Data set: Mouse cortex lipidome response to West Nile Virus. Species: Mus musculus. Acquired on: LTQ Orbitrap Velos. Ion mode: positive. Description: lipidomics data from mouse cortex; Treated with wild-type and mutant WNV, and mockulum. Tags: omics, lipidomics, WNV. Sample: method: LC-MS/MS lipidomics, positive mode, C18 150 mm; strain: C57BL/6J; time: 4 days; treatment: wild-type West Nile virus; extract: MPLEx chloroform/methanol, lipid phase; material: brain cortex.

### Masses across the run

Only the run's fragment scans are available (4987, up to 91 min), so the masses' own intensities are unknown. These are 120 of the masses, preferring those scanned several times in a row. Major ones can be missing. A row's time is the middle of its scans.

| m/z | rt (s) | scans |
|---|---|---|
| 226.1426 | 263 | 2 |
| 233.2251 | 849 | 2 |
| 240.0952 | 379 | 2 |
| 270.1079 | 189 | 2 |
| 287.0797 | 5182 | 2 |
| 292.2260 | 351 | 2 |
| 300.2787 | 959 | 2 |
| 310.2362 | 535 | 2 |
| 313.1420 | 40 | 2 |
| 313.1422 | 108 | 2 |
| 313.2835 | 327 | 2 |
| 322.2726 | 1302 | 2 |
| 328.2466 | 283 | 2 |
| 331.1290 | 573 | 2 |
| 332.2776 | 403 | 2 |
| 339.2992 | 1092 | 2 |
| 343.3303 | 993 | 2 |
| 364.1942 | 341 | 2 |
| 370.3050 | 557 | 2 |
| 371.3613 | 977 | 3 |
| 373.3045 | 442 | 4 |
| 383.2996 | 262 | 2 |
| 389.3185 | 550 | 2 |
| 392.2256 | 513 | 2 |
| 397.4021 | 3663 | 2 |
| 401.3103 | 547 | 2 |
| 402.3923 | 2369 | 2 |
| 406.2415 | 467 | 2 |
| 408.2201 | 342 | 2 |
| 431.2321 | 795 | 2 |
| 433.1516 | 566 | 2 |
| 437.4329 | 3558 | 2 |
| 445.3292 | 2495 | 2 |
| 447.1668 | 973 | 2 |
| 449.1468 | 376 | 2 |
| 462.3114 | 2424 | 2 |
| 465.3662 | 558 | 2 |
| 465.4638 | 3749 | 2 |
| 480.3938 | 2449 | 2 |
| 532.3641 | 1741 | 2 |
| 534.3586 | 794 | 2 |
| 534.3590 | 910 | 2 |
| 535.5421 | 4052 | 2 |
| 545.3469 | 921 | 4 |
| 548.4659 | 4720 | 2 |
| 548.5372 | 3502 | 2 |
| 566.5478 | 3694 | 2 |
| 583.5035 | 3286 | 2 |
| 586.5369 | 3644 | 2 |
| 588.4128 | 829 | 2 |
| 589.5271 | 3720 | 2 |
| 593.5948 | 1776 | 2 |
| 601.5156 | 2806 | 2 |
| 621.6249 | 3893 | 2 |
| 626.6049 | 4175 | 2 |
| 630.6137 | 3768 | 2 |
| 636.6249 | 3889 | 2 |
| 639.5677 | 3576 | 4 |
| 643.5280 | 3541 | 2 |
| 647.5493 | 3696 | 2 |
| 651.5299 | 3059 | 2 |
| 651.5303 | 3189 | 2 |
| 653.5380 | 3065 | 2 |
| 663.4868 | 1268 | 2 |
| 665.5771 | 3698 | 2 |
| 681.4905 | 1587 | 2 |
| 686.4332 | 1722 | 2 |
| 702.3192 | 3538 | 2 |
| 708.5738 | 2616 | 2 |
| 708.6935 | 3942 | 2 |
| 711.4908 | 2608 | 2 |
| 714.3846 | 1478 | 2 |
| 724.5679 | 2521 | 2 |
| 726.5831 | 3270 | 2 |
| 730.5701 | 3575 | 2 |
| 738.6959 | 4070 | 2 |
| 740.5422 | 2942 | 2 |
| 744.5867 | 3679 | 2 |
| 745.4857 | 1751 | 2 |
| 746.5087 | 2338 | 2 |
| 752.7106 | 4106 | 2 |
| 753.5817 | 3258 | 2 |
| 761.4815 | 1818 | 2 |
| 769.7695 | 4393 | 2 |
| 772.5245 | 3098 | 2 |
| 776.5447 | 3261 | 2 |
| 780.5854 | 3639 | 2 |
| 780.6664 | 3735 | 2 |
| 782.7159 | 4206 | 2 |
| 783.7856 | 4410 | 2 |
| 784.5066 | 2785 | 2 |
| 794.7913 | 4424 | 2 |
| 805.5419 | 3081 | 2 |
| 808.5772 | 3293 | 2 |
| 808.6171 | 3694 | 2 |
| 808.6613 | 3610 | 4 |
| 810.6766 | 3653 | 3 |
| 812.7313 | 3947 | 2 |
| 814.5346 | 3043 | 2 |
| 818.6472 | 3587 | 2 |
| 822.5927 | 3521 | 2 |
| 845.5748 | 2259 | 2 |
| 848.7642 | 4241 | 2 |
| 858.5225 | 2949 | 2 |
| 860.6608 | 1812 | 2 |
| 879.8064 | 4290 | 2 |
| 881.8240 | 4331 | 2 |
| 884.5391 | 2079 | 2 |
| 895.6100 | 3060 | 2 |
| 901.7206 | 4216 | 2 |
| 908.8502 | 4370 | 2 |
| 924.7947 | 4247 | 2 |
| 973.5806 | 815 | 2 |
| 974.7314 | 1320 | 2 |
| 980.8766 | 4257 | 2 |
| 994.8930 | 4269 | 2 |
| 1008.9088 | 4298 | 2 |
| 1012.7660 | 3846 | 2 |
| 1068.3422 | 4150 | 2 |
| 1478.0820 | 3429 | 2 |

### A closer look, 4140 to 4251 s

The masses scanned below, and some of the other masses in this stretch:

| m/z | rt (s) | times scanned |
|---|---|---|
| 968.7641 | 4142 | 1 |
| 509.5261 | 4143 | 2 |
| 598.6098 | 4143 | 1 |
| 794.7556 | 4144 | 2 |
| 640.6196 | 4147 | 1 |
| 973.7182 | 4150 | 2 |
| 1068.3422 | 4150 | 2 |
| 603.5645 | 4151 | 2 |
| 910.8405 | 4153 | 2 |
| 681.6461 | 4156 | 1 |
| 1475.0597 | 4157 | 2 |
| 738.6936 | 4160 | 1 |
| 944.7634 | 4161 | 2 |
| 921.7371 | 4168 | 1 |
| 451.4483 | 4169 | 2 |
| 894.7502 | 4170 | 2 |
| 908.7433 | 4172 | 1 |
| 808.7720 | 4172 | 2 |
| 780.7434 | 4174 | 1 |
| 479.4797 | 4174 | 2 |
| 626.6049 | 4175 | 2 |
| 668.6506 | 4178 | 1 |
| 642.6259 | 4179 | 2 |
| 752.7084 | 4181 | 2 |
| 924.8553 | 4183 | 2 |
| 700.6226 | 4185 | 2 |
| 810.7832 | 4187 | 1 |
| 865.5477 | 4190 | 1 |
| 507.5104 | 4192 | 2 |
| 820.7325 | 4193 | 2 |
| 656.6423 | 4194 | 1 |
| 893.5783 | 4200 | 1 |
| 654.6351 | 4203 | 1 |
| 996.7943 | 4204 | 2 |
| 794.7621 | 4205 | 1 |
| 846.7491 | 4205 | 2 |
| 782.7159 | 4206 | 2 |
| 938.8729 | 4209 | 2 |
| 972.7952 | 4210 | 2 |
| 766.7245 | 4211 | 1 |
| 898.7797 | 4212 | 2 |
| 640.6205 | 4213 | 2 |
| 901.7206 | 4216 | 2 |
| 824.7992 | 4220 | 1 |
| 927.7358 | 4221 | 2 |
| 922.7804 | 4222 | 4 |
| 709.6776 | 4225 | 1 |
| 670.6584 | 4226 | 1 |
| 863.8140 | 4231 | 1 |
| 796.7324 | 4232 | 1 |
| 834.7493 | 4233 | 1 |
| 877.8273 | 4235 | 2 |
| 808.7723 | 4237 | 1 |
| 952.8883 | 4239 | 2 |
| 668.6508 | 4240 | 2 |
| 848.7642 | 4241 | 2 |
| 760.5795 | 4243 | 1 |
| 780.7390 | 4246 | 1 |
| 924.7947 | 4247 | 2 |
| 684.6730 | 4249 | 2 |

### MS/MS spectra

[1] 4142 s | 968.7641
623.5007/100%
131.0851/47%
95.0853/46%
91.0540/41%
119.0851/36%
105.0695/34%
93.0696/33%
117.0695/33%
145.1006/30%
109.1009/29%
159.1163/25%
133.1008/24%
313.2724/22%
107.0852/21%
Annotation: Lipid: TG 60:12 (C63H98O6, [M+NH4]+).
Annotated peaks:
  623.5007 C41H67O4+
  313.2724 C19H37O3+
  159.1163 C12H15+
  145.1006 C11H13+
  133.1008 C10H13+
  131.0851 C10H11+
  119.0851 C9H11+
  117.0695 C9H9+
  109.1009 C8H13+
  107.0852 C8H11+
  105.0695 C8H9+
  95.0853 C7H11+
  93.0696 C7H9+
  91.0540 C7H7+

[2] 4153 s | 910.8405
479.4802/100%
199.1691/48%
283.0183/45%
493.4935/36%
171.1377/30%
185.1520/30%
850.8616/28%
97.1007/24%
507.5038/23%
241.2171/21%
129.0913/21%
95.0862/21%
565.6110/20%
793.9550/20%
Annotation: By mass alone: 171.1377 C10H19O2+, 129.0913 C7H13O2+, 97.1007 C7H13+.

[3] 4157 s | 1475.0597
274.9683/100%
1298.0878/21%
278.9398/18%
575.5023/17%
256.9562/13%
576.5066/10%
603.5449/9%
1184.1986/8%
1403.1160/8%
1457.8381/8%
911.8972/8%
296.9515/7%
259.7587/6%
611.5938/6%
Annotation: Best ion formula, uncertain: C81H154NO17P2+.
Annotated peaks:
  256.9562 C4H4NO10P+•

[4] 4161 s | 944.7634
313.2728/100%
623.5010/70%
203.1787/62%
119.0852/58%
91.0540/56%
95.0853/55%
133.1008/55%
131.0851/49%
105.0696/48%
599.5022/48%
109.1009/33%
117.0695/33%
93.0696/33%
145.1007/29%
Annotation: [M+NH4]+ of TG 58:10, C61H98O6 (rule-based lipid annotation).
Annotated peaks:
  623.5010 C41H67O4+
  599.5022 C39H67O4+
  313.2728 C19H37O3+
  203.1787 C15H23+
  145.1007 C11H13+
  133.1008 C10H13+
  131.0851 C10H11+
  119.0852 C9H11+
  117.0695 C9H9+
  109.1009 C8H13+
  105.0696 C8H9+
  95.0853 C7H11+
  93.0696 C7H9+
  91.0540 C7H7+

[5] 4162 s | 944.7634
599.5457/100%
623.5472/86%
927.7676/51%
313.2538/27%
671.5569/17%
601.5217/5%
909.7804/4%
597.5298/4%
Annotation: The ion is C61H102NO6+. A better scan would help confirm this.
Annotated peaks:
  927.7676 C61H101NO5+•
  671.5569 C43H75O5+

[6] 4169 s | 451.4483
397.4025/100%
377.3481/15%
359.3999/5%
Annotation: Ranked ion formulas (unconfirmed): C30H59O2+ 0.11.

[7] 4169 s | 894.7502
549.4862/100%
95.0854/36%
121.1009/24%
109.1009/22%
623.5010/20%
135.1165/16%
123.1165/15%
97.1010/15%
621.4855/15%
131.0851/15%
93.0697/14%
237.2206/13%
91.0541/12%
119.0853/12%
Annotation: [M+NH4]+ of TG 54:7, C57H96O6 (rule-based lipid annotation).
Annotated peaks:
  623.5010 C41H67O4+
  621.4855 C41H65O4+
  549.4862 C35H65O4+
  237.2206 C16H29O+
  135.1165 C10H15+
  131.0851 C10H11+
  123.1165 C9H15+
  121.1009 C9H13+
  119.0853 C9H11+
  109.1009 C8H13+
  97.1010 C7H13+
  95.0854 C7H11+
  93.0697 C7H9+
  91.0541 C7H7+

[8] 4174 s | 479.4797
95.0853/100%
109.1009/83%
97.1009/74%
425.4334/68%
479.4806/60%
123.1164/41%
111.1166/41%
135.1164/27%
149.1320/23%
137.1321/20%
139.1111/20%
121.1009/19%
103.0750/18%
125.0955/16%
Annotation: Best ion formula, uncertain: C32H63O2+.
Annotated peaks:
  479.4806 C32H63O2+ precursor
  425.4334 C28H57O2+ (loss of C4H6)
  149.1320 C11H17+
  139.1111 C9H15O+
  137.1321 C10H17+
  135.1164 C10H15+
  125.0955 C8H13O+
  123.1164 C9H15+
  121.1009 C9H13+
  111.1166 C8H15+
  109.1009 C8H13+
  103.0750 C5H11O2+
  97.1009 C7H13+
  95.0853 C7H11+

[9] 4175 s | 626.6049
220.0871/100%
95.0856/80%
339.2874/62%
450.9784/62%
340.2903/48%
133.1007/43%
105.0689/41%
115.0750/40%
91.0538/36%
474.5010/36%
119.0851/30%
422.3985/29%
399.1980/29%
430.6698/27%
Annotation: Best ion formula, uncertain: C39H80NO4+.

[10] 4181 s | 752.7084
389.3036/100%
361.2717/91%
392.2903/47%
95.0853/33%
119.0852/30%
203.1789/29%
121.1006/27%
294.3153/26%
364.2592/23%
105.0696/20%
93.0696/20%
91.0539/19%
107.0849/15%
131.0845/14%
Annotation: A weak lead: Cer 47:1;O4, C47H93NO5, [M+H]+. A better scan would help confirm this.
Annotated peaks:
  389.3036 C25H41O3+
  361.2717 C23H37O3+
  294.3153 C20H40N+
  203.1789 C15H23+
  131.0845 C10H11+
  121.1006 C9H13+
  119.0852 C9H11+
  107.0849 C8H11+
  105.0696 C8H9+
  95.0853 C7H11+
  93.0696 C7H9+
  91.0539 C7H7+

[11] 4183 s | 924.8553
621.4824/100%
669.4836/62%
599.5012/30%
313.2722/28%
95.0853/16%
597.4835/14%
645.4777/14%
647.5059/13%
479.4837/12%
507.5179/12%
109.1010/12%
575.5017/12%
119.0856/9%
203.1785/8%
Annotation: By mass alone: 119.0856 C9H11+, 109.1010 C8H13+, 95.0853 C7H11+.

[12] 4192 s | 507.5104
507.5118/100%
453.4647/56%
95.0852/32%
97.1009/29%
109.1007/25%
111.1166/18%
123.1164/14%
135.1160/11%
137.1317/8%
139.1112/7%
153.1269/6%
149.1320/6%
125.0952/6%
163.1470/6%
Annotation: Best ion formula, uncertain: C34H67O2+.
Annotated peaks:
  507.5118 C34H67O2+ precursor
  453.4647 C30H61O2+ (loss of C4H6)
  163.1470 C12H19+
  153.1269 C10H17O+
  149.1320 C11H17+
  139.1112 C9H15O+
  137.1317 C10H17+
  135.1160 C10H15+
  125.0952 C8H13O+
  123.1164 C9H15+
  111.1166 C8H15+
  109.1007 C8H13+
  97.1009 C7H13+
  95.0852 C7H11+

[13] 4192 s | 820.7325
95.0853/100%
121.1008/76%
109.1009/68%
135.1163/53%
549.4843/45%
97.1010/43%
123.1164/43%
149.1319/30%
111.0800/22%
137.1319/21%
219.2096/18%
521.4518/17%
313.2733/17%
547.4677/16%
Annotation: Level 3: TG 48:2 | C51H94O6 | [M+NH4]+.
Annotated peaks:
  549.4843 C35H65O4+
  313.2733 C19H37O3+
  219.2096 C16H27+
  149.1319 C11H17+
  137.1319 C10H17+
  135.1163 C10H15+
  123.1164 C9H15+
  121.1008 C9H13+
  111.0800 C7H11O+
  109.1009 C8H13+
  97.1010 C7H13+
  95.0853 C7H11+

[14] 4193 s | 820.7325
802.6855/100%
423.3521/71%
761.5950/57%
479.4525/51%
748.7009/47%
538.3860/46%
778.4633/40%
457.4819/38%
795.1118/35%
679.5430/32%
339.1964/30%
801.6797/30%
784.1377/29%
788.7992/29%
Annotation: The ion is C51H98NO6+. A better scan would help confirm this.

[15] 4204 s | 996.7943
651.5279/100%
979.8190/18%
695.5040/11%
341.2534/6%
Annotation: [M+NH4]+ of TG 62:12, C65H102O6 (rule-based lipid annotation). Sum composition; the individual chains are not resolved.
Annotated peaks:
  695.5040 C47H67O4+

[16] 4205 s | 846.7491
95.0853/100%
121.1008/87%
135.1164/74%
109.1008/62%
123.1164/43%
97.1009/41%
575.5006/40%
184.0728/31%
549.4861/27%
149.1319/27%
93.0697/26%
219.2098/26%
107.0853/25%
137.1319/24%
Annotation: triacylglycerol; TG 50:3; C53H96O6; [M+NH4]+. Sum composition; the individual chains are not resolved.
Annotated peaks:
  575.5006 C37H67O4+
  549.4861 C35H65O4+
  219.2098 C16H27+
  149.1319 C11H17+
  137.1319 C10H17+
  135.1164 C10H15+
  123.1164 C9H15+
  121.1008 C9H13+
  109.1008 C8H13+
  107.0853 C8H11+
  97.1009 C7H13+
  95.0853 C7H11+
  93.0697 C7H9+

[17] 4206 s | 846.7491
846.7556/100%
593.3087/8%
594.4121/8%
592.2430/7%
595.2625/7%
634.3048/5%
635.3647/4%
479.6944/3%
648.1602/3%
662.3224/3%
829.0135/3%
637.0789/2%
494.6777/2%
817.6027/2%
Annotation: The ion is C53H100NO6+. A better scan would help confirm this.

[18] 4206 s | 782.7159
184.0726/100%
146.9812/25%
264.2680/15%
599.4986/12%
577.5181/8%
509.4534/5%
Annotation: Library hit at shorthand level: TG 45:0 | C48H92O6 | [M+NH4]+. (triacylglycerol).
Annotated peaks:
  509.4534 C32H61O4+

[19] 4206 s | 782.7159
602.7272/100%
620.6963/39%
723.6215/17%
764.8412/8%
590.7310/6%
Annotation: The ion is C48H96NO6+. A better scan would help confirm this.

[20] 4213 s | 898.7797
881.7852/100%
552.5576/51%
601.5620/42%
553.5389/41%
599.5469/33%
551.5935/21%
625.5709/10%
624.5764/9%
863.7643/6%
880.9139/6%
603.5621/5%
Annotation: Best ion formula, uncertain: C57H104NO6+. A better scan would help confirm this.

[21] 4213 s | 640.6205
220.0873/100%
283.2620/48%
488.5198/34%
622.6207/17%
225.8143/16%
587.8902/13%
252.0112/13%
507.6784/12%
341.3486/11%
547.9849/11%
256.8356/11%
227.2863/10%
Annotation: Best ion formula, uncertain: C40H82NO4+.

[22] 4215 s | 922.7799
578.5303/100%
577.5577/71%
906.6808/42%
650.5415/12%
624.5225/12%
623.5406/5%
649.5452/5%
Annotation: Best ion formula, uncertain: C59H104NO6+.
Annotated peaks:
  623.5406 C42H71O3+
  578.5303 C40H68NO+
  577.5577 C41H71N+•

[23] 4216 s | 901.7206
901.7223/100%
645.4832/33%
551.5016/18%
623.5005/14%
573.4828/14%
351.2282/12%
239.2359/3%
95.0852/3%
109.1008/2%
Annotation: Best ion formula, uncertain: C57H98NaO6+.
Annotated peaks:
  901.7223 C57H98NaO6+ precursor
  645.4832 C41H66NaO4+
  573.4828 C35H66NaO4+
  351.2282 C22H32NaO2+
  239.2359 C16H31O+
  109.1008 C8H13+
  95.0852 C7H11+

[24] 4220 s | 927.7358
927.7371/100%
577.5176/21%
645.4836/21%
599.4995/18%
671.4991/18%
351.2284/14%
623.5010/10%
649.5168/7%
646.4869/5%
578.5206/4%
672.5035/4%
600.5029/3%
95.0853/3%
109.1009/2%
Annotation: Best ion formula, uncertain: C59H100NaO6+.
Annotated peaks:
  927.7371 C59H100NaO6+ precursor
  671.4991 C43H68NaO4+
  351.2284 C22H32NaO2+
  109.1009 C8H13+
  95.0853 C7H11+

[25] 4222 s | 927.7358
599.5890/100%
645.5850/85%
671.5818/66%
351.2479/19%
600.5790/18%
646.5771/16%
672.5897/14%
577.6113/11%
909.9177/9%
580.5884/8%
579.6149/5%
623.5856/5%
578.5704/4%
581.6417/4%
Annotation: The ion is C59H100NaO6+. A better scan would help confirm this.

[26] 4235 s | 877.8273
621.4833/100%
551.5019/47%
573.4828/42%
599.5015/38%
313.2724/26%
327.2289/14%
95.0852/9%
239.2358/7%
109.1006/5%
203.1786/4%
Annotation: Best ion formula, uncertain: C55H109N2O5+. Another ion of the same compound would help confirm this.

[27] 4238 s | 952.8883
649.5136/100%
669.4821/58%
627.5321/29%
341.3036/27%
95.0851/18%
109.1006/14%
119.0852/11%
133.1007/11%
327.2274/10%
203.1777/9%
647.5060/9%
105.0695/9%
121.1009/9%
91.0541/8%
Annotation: By mass alone: 133.1007 C10H13+, 121.1009 C9H13+, 119.0852 C9H11+, 109.1006 C8H13+, 105.0695 C8H9+, 95.0851 C7H11+, 91.0541 C7H7+.

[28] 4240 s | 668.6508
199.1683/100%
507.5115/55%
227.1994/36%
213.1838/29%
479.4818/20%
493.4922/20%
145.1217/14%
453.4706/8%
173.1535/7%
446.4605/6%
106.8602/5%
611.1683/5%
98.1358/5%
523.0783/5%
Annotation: Best ion formula, uncertain: C42H86NO4+.
Annotated peaks:
  507.5115 C34H67O2+
  479.4818 C32H63O2+
  227.1994 C14H27O2+
  213.1838 C13H25O2+
  199.1683 C12H23O2+
  173.1535 C10H21O2+
  145.1217 C8H17O2+

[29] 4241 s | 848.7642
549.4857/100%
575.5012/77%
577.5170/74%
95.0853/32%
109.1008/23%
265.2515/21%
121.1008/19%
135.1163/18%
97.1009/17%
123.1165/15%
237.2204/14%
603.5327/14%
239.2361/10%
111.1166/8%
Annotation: Lipid: TG 50:2 (C53H98O6, [M+NH4]+).
Annotated peaks:
  603.5327 C39H71O4+
  577.5170 C37H69O4+
  575.5012 C37H67O4+
  549.4857 C35H65O4+
  265.2515 C18H33O+
  239.2361 C16H31O+
  237.2204 C16H29O+
  135.1163 C10H15+
  123.1165 C9H15+
  121.1008 C9H13+
  111.1166 C8H15+
  109.1008 C8H13+
  97.1009 C7H13+
  95.0853 C7H11+

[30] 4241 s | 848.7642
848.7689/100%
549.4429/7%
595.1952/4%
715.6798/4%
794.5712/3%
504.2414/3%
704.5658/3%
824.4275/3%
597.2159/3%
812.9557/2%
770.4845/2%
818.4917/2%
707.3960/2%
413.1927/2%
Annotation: The ion is C53H102NO6+. A better scan would help confirm this.

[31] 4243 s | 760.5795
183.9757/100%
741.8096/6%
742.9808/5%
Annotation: The ion is C42H83NO8P+. Class: Glycerophospholipids.

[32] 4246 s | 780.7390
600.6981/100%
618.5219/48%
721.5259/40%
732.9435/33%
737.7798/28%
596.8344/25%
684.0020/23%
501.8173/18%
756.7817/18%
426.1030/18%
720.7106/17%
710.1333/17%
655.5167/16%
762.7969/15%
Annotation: Best ion formula, uncertain: C49H98NO5+.

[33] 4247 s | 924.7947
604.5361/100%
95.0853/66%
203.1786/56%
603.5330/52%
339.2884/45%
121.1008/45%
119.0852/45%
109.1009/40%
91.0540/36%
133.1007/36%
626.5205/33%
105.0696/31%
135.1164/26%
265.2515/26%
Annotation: triacylglycerol; TG 56:6; C59H102O6; [M+NH4]+.
Annotated peaks:
  603.5330 C39H71O4+
  339.2884 C21H39O3+
  265.2515 C18H33O+
  203.1786 C15H23+
  135.1164 C10H15+
  133.1007 C10H13+
  121.1008 C9H13+
  119.0852 C9H11+
  109.1009 C8H13+
  105.0696 C8H9+
  95.0853 C7H11+
  91.0540 C7H7+

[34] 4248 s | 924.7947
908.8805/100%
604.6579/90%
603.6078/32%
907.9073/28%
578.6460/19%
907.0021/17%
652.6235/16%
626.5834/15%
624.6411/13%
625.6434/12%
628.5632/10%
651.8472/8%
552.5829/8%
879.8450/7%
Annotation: Best ion formula, uncertain: C59H106NO6+.

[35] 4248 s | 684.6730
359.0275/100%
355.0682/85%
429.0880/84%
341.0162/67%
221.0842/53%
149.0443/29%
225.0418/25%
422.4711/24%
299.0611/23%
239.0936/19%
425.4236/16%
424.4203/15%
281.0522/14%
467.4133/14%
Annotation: No confident match or formula.

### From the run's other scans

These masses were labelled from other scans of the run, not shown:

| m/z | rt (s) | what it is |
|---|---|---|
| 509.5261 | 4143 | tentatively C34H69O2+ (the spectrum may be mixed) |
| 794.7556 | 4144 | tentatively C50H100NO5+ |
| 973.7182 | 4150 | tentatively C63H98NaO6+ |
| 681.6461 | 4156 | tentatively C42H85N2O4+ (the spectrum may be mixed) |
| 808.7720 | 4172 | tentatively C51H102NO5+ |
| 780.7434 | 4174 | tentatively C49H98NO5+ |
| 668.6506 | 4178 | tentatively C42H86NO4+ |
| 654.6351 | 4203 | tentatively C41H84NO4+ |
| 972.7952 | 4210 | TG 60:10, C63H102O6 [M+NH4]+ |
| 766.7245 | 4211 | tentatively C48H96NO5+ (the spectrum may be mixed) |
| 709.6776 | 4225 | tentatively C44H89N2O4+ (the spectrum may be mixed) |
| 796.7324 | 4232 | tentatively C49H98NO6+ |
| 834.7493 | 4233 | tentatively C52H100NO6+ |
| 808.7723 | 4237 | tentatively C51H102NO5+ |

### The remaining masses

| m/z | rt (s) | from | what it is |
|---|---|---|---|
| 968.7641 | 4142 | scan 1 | TG 60:12, C63H98O6 [M+NH4]+ |
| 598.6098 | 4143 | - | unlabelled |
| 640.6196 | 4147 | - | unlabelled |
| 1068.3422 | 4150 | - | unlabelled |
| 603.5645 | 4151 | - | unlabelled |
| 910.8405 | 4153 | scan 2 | unlabelled |
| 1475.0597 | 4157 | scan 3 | tentatively C81H154NO17P2+ |
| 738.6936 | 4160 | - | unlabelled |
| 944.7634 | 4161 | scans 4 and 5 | TG 58:10, C61H98O6 [M+NH4]+ |
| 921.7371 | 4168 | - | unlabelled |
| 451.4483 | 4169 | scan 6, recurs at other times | unlabelled (perhaps background, or a peak's tail) |
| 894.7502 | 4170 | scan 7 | TG 54:7, C57H96O6 [M+NH4]+ |
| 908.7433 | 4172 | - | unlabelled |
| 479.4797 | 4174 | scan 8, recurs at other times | tentatively C32H63O2+ (perhaps background, or a peak's tail) |
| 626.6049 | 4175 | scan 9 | tentatively C39H80NO4+ |
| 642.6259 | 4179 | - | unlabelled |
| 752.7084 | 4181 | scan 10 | tentatively Cer 47:1;O4, C47H93NO5 [M+H]+ |
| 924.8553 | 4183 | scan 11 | unlabelled |
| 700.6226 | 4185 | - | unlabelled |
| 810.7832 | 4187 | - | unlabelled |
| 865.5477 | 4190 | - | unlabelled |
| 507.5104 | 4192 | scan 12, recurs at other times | tentatively C34H67O2+ (perhaps background, or a peak's tail) |
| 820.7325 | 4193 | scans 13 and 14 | TG 48:2, C51H94O6 [M+NH4]+ |
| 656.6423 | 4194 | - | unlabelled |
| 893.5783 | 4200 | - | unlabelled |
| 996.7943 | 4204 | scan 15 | TG 62:12, C65H102O6 [M+NH4]+ |
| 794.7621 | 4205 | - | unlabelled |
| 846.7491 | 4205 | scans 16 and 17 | TG 50:3, C53H96O6 [M+NH4]+ |
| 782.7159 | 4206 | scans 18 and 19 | putatively TG 45:0, C48H92O6 [M+NH4]+ |
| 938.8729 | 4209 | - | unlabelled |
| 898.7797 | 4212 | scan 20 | tentatively C57H104NO6+ |
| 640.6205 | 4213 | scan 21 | tentatively C40H82NO4+ |
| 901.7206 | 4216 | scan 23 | tentatively C57H98NaO6+ |
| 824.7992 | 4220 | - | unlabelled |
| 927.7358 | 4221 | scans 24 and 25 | tentatively C59H100NaO6+ |
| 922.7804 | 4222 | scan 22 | tentatively C59H104NO6+ |
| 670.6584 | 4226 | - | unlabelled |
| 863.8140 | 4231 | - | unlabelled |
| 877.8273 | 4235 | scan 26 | tentatively C55H109N2O5+ |
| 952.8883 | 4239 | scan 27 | unlabelled |
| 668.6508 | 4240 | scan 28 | tentatively C42H86NO4+ |
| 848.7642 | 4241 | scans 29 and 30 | TG 50:2, C53H98O6 [M+NH4]+ |
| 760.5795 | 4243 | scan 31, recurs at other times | C42H83NO8P+ (perhaps background, or a peak's tail) |
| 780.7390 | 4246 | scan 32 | tentatively C49H98NO5+ |
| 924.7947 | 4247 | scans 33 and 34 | TG 56:6, C59H102O6 [M+NH4]+ |
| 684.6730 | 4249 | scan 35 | unlabelled |